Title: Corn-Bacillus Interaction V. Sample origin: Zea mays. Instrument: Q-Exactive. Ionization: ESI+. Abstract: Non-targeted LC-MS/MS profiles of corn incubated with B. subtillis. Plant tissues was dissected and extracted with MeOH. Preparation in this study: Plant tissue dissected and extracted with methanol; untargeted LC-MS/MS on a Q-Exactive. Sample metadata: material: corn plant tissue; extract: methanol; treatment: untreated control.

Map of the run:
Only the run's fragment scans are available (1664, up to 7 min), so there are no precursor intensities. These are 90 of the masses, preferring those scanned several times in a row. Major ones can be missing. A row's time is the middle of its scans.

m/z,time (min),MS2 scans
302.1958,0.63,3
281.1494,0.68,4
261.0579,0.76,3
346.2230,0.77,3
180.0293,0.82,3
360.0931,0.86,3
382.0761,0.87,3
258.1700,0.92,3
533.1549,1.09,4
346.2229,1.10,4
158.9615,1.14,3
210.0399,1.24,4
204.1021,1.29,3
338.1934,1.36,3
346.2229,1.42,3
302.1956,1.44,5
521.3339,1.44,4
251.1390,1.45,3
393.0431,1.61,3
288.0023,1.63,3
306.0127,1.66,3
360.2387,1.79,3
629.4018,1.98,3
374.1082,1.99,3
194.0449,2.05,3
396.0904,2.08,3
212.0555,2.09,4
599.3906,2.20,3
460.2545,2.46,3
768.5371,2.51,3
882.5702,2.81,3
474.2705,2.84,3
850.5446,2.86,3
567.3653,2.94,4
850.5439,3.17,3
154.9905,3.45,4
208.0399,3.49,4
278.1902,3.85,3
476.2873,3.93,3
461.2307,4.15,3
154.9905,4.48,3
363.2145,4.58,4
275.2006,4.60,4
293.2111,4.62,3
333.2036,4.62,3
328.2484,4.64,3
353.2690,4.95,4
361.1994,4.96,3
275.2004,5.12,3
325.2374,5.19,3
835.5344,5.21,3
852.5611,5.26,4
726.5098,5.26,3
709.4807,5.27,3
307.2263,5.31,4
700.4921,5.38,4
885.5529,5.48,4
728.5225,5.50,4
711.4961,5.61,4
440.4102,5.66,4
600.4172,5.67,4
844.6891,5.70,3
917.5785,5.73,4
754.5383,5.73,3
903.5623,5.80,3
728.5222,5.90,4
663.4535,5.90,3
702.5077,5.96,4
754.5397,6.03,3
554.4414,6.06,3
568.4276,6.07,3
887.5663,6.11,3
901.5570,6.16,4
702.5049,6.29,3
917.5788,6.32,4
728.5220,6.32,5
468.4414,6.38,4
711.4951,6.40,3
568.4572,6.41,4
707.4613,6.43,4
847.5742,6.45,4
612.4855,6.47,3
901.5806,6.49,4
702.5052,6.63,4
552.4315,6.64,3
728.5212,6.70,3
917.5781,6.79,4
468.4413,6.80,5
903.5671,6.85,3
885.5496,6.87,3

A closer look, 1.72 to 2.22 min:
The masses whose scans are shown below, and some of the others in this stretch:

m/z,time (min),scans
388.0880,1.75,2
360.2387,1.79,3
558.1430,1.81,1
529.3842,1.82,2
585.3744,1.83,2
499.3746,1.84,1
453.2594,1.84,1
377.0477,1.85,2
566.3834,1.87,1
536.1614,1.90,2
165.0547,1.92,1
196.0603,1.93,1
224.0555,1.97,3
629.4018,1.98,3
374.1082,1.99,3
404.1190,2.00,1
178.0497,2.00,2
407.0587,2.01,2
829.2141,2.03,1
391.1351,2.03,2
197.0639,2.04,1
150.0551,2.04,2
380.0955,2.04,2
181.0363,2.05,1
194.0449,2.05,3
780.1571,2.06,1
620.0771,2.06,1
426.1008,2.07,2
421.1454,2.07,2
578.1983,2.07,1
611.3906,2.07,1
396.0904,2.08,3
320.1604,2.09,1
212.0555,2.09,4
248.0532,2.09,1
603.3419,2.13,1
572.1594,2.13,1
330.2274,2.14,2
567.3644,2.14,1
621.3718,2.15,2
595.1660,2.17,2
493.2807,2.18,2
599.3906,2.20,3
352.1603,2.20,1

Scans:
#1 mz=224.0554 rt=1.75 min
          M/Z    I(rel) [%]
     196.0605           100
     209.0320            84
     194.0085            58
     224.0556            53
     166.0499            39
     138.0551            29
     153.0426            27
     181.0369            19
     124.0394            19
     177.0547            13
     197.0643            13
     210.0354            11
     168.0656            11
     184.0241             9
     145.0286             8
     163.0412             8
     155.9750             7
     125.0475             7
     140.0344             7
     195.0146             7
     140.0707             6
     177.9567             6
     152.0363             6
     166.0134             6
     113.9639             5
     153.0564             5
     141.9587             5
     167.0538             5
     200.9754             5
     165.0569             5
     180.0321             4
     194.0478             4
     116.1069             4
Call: C10H10NO5+; most likely C10H9NO5 as [M+H]+. No structure assigned.
Peaks: 124.0394: C6H6NO2+; 138.0551: C7H8NO2+; 140.0344: C6H6NO3+; 140.0707: C7H10NO2+; 145.0286: C9H5O2+; 153.0426: C7H7NO3+•; 166.0134: C7H4NO4+; 166.0499: C8H8NO3+; 168.0656: C8H10NO3+; 181.0369: C8H7NO4+•; 184.0241: C7H6NO5+; 196.0605: C9H10NO4+; 209.0320: C9H7NO5+•; 224.0556: C10H10NO5+ precursor

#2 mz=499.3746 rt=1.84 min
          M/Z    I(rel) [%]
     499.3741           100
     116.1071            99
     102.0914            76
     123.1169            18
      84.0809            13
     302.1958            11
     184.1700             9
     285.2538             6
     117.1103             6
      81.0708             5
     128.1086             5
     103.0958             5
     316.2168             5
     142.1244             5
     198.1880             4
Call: C27H51N2O6+; most likely C27H50N2O6 as [M+H]+. No structure assigned.
Peaks: 81.0708: C6H9+; 84.0809: C5H10N+; 102.0914: C5H12NO+; 116.1071: C6H14NO+; 184.1700: C11H22NO+; 285.2538: C16H33N2O2+; 302.1958: C15H28NO5+; 499.3741: C27H51N2O6+ precursor

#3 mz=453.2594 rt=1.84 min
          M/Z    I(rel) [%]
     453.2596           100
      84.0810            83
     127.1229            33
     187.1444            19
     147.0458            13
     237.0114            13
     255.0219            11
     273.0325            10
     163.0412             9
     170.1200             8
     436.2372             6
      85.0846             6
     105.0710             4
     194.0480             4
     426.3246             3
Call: Fragments with one fitting formula: 127.1229 C7H15N2+, 84.0810 C5H10N+. Possible markers: 84.0810 (lysine or pipecolate immonium).

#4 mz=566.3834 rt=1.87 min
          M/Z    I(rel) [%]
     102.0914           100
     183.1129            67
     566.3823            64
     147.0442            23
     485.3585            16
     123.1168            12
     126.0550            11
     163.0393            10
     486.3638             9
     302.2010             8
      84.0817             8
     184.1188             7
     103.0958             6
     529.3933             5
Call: Fragments with one fitting formula: 84.0817 C5H10N+.

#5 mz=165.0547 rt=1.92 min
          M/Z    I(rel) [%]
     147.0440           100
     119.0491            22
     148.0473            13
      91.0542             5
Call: Ion formula C9H9O3+; adduct and structure open. Likely class: Cinnamic acids and derivatives.
Peaks: 91.0542: C7H7+; 119.0491: C8H7O+; 147.0440: C9H7O2+

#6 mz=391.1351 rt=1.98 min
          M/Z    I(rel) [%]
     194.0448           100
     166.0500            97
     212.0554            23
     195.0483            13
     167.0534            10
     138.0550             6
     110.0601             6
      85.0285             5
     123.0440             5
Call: DIMBOA + O-Hex, COc1ccc2c(c1)OC(OC1OC(CO)C(O)C(O)C1O)C(=O)N2O or a close isomer (C15H19NO10, [M+NH4]+). Likely class: Organooxygen compounds.
Peaks: 85.0285: C4H5O2+; 110.0601: C6H8NO+; 123.0440: C7H7O2+; 138.0550: C7H8NO2+; 166.0500: C8H8NO3+; 194.0448: C9H8NO4+; 212.0554: C9H10NO5+

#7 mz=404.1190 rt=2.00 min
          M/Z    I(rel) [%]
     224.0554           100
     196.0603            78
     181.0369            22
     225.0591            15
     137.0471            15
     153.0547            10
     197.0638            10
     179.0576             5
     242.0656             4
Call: [M+H]+ of C16H21NO11; a weak lead is COc1ccc2c(c1OC)OC(OC1OC(CO)C(O)C(O)C1O)C(=O)N2O or something close to it. Likely class: Organooxygen compounds.
Peaks: 137.0471: C7H7NO2+•; 153.0547: C8H9O3+; 181.0369: C8H7NO4+•; 196.0603: C9H10NO4+; 224.0554: C10H10NO5+; 242.0656: C10H12NO6+

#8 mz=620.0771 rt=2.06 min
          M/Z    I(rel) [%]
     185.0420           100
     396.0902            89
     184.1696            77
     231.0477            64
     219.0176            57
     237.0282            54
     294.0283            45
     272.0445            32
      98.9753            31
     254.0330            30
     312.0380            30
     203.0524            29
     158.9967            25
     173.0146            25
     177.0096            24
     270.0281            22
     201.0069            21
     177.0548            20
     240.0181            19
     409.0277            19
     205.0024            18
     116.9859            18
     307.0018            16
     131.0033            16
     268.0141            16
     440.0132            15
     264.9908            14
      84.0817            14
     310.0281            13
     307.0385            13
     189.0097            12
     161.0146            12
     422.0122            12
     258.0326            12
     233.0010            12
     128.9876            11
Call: Precursor loses C6H12O6 to 440.0132. Fragments with one fitting formula: 84.0817 C5H10N+.

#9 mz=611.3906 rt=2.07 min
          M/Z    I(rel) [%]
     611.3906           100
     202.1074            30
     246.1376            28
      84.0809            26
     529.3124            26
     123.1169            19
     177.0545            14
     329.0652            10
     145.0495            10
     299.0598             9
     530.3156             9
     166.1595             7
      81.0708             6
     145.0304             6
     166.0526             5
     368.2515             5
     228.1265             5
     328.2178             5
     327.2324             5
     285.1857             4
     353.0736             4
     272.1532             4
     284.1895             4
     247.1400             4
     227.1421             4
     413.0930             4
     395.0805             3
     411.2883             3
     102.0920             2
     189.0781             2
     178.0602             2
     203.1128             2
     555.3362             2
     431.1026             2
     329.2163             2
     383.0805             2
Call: Fragments with one fitting formula: 166.1595 C11H20N+, 102.0920 C5H12NO+, 84.0809 C5H10N+, 81.0708 C6H9+. Possible markers: 84.0809 (lysine or pipecolate immonium). Ranked ion formulas (unconfirmed): C32H55N2O9+, score 0.10.

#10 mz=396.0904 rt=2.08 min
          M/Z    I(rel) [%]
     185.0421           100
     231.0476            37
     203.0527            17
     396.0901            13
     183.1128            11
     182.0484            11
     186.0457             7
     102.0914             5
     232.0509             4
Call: Appears at about the same time as scan 6, and the two masses fit one molecule, C15H19NO10, as [M+NH4]+ there and [M+Na]+ here. [M+Na]+ of C15H19NO10; probably DIMBOA + O-Hex, COc1ccc2c(c1)OC(OC1OC(CO)C(O)C(O)C1O)C(=O)N2O or a near isomer.
Peaks: 102.0914: C5H12NO+; 185.0421: C6H10NaO5+; 203.0527: C6H12NaO6+; 231.0476: C7H12NaO7+; 396.0901: C15H19NNaO10+ precursor

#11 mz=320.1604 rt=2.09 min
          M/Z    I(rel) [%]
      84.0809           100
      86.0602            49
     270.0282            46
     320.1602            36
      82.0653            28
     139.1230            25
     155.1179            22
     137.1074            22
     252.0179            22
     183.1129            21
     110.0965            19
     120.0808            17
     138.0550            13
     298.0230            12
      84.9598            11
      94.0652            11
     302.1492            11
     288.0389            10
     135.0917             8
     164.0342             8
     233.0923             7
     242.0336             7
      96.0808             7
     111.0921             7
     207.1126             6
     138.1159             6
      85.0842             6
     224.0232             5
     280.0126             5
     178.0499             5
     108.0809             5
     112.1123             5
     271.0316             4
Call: C16H22N3O4+; most likely C16H21N3O4 as [M+H]+. No structure assigned. This scan alone may not settle the call.
Ranked candidates for C16H21N3O4 [M+H]+: 38% Gly-Phe-Pro, NCC(=O)NC(Cc1ccccc1)C(=O)N1CCCC1C(=O)O; 8% Phe-Gly-Pro, NC(Cc1ccccc1)C(=O)NCC(=O)N1CCCC1C(=O)O; 54% something else
Peaks: 82.0653: C5H8N+; 84.0809: C5H10N+; 86.0602: C4H8NO+; 94.0652: C6H8N+; 96.0808: C6H10N+; 108.0809: C7H10N+; 110.0965: C7H12N+; 111.0921: C6H11N2+; 112.1123: C7H14N+; 120.0808: C8H10N+; 135.0917: C8H11N2+; 137.1074: C8H13N2+; 138.0550: C7H8NO2+; 139.1230: C8H15N2+; 155.1179: C8H15N2O+; 164.0342: C8H6NO3+; 178.0499: C9H8NO3+; 183.1129: C9H15N2O2+; 207.1126: C11H15N2O2+; 233.0923: C12H13N2O3+; 302.1492: C16H20N3O3+; 320.1602: C16H22N3O4+ precursor

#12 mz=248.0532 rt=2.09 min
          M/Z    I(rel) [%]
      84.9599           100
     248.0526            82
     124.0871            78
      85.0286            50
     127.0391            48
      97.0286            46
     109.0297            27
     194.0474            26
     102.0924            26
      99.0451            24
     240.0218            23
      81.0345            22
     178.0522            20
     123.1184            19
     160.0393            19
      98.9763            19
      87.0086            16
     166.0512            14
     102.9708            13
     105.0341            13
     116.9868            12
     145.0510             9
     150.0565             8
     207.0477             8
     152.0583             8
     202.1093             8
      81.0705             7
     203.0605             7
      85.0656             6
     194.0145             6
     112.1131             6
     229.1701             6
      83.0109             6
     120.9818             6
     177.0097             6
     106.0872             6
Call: Tentative composition C10H11NNaO5+. This scan alone may not settle the call.

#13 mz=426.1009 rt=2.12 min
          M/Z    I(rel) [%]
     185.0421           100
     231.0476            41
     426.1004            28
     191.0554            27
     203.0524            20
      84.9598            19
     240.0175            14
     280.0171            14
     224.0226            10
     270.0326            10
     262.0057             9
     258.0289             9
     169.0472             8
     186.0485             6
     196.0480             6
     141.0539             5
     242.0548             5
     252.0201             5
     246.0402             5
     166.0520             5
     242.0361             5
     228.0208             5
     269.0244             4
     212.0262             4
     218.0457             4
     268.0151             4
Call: Comes out with scan 7, and together they fit one molecule, C16H21NO11, as [M+H]+ there and [M+Na]+ here. That would make the ion C16H21NNaO11+.
Ranked candidates for C16H21NO11 [M+Na]+: 38% COc1ccc2c(c1OC)OC(OC1OC(CO)C(O)C(O)C1O)C(=O)N2O; 4% COc1ccc2c(c1)OC(O)(C1(O)C(O)OC(CO)C(O)C1O)C(=O)N2OC; 3% COc1cc2c(cc1OC)N(O)C(=O)C(OC1OC(CO)C(O)C(O)C1O)O2 (in silico); 3% COc1c(CO)ccc2c1OC(OC1OC(CO)C(O)C(O)C1O)C(=O)N2O; 52% something else
Peaks: 141.0539: C7H9O3+; 169.0472: C6H10NaO4+; 185.0421: C6H10NaO5+; 191.0554: C7H11O6+; 203.0524: C6H12NaO6+; 218.0457: C11H8NO4+; 231.0476: C7H12NaO7+; 426.1004: C16H21NNaO11+ precursor

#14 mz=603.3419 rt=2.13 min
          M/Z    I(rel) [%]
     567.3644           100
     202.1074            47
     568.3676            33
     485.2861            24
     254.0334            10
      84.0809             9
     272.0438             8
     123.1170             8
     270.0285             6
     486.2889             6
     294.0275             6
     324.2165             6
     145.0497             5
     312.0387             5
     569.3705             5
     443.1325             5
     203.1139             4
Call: Precursor loses HCl to 567.3644. Fragments with one fitting formula: 84.0809 C5H10N+.

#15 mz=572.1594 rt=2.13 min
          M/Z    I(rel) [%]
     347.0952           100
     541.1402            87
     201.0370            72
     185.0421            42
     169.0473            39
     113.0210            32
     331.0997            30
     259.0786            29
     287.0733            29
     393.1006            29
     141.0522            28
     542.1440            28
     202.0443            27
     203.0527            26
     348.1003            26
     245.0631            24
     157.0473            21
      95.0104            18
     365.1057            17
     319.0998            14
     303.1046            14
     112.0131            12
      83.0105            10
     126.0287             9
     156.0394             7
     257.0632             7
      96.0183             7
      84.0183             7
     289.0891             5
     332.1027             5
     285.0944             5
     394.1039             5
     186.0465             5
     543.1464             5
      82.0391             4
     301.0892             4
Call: Tentative composition C22H31NNaO15+.
Peaks: 83.0105: C2H4NaO2+; 95.0104: C3H4NaO2+; 113.0210: C3H6NaO3+; 141.0522: C5H10NaO3+; 157.0473: C5H10NaO4+; 169.0473: C6H10NaO4+; 185.0421: C6H10NaO5+; 201.0370: C6H10NaO6+; 203.0527: C6H12NaO6+; 245.0631: C8H14NaO7+; 257.0632: C9H14NaO7+; 259.0786: C9H16NaO7+; 285.0944: C11H18NaO7+; 287.0733: C10H16NaO8+; 289.0891: C10H18NaO8+; 301.0892: C11H18NaO8+; 303.1046: C11H20NaO8+; 319.0998: C11H20NaO9+; 331.0997: C12H20NaO9+; 347.0952: C12H20NaO10+; 541.1402: C21H28NNaO14+•

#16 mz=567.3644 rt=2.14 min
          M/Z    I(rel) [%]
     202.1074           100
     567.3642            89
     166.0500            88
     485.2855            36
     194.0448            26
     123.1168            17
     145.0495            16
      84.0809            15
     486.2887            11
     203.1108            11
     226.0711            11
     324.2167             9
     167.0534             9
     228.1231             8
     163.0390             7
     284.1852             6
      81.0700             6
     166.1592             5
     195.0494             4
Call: C30H51N2O8+; most likely C30H50N2O8 as [M+H]+. No structure assigned. This scan alone may not settle the call.
Peaks: 81.0700: C6H9+; 84.0809: C5H10N+; 145.0495: C6H9O4+; 163.0390: C9H7O3+; 166.0500: C8H8NO3+; 166.1592: C11H20N+; 194.0448: C9H8NO4+; 202.1074: C9H16NO4+; 226.0711: C10H12NO5+; 228.1231: C11H18NO4+; 284.1852: C15H26NO4+; 324.2167: C18H30NO4+; 485.2855: C24H41N2O8+; 567.3642: C30H51N2O8+ precursor

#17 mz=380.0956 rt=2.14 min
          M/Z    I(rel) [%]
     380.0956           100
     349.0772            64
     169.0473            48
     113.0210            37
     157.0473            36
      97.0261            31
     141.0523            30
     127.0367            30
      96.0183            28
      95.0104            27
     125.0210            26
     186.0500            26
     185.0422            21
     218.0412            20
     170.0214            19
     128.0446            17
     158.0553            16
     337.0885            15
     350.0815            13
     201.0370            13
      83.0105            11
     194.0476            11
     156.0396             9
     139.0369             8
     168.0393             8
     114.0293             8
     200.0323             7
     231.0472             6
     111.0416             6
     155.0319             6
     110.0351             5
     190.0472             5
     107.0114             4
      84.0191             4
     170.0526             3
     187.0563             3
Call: C15H19NNaO9+; most likely C15H19NO9 as [M+Na]+. No structure assigned.
Ranked candidates for C15H19NO9 [M+Na]+: 45% CON1C(=O)C(OC2OC(CO)C(O)C(O)C2O)Oc2ccccc21; 55% something else
Peaks: 83.0105: C2H4NaO2+; 95.0104: C3H4NaO2+; 97.0261: C3H6NaO2+; 107.0114: C4H4NaO2+; 111.0416: C4H8NaO2+; 113.0210: C3H6NaO3+; 125.0210: C4H6NaO3+; 127.0367: C4H8NaO3+; 139.0369: C5H8NaO3+; 141.0523: C5H10NaO3+; 155.0319: C5H8NaO4+; 157.0473: C5H10NaO4+; 169.0473: C6H10NaO4+; 170.0214: C8H5NNaO2+; 185.0422: C6H10NaO5+; 190.0472: C8H9NNaO3+; 200.0323: C9H7NNaO3+; 201.0370: C6H10NaO6+; 218.0412: C9H9NNaO4+; 231.0472: C7H12NaO7+; 337.0885: C14H18NaO8+; 349.0772: C14H16NNaO8+•; 380.0956: C15H19NNaO9+ precursor

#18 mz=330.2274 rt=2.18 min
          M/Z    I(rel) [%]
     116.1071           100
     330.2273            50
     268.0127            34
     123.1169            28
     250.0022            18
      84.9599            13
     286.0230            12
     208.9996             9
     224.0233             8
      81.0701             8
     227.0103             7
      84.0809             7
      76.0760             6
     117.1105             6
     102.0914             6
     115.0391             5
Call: C17H32NO5+; most likely C17H31NO5 as [M+H]+. No structure assigned.
Peaks: 76.0760: C3H10NO+; 81.0701: C6H9+; 84.0809: C5H10N+; 102.0914: C5H12NO+; 115.0391: C5H7O3+; 116.1071: C6H14NO+; 330.2273: C17H32NO5+ precursor

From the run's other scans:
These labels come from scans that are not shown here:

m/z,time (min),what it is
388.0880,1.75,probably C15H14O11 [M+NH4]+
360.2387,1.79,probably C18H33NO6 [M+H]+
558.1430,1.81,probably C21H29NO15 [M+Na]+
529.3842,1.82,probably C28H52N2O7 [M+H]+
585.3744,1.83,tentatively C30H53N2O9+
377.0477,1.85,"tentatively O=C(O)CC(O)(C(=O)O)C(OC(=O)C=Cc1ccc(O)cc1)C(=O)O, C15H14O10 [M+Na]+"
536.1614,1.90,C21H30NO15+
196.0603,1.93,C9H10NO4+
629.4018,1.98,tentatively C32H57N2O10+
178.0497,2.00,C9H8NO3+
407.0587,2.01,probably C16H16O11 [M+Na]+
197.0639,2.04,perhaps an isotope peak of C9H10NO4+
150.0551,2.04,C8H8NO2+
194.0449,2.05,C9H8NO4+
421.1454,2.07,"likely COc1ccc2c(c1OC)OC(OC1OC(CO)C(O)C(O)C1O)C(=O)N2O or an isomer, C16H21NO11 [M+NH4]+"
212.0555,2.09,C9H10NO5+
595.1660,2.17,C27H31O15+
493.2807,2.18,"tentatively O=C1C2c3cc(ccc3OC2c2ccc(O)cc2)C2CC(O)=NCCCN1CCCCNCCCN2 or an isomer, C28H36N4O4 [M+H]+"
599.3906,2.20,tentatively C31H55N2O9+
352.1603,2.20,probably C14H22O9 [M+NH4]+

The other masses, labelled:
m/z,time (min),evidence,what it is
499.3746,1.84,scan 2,probably C27H50N2O6 [M+H]+
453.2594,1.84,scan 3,unknown
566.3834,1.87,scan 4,unknown
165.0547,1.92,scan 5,C9H9O3+
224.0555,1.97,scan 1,probably C10H9NO5 [M+H]+
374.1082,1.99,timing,probably [M+H]+ of the molecule that gives 391.1351 (DIMBOA + O-Hex or an isomer)
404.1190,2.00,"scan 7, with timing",probably [M+H]+ of the molecule that gives 421.1454 (C16H21NO11)
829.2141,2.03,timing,probably [2M+Na]+ of the molecule that gives 421.1454 (C16H21NO11)
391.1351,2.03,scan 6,"DIMBOA + O-Hex or an isomer, C15H19NO10 [M+NH4]+"
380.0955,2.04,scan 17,probably C15H19NO9 [M+Na]+
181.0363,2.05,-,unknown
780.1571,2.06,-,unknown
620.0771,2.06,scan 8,unknown
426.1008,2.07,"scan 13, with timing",probably [M+Na]+ of the molecule that gives 421.1454 (C16H21NO11)
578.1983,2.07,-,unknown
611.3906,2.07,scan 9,unknown
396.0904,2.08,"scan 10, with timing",probably [M+Na]+ of the molecule that gives 391.1351 (DIMBOA + O-Hex or an isomer)
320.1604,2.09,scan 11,probably C16H21N3O4 [M+H]+
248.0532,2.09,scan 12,tentatively C10H11NNaO5+
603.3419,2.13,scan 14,unknown
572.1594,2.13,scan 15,tentatively C22H31NNaO15+
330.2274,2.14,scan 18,probably C17H31NO5 [M+H]+
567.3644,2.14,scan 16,probably C30H50N2O8 [M+H]+
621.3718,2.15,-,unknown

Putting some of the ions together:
- At 2.03 min, 3 masses probably come from one molecule, DIMBOA + O-Hex or an isomer (C15H19NO10): 391.1351 [M+NH4]+, 374.1082 [M+H]+ and 396.0904 [M+Na]+.
- At 2.07 min, 4 masses probably come from one molecule, likely COc1ccc2c(c1OC)OC(OC1OC(CO)C(O)C(O)C1O)C(=O)N2O or an isomer (C16H21NO11): 421.1454 [M+NH4]+, 404.1190 [M+H]+, 426.1008 [M+Na]+ and 829.2141 [2M+Na]+.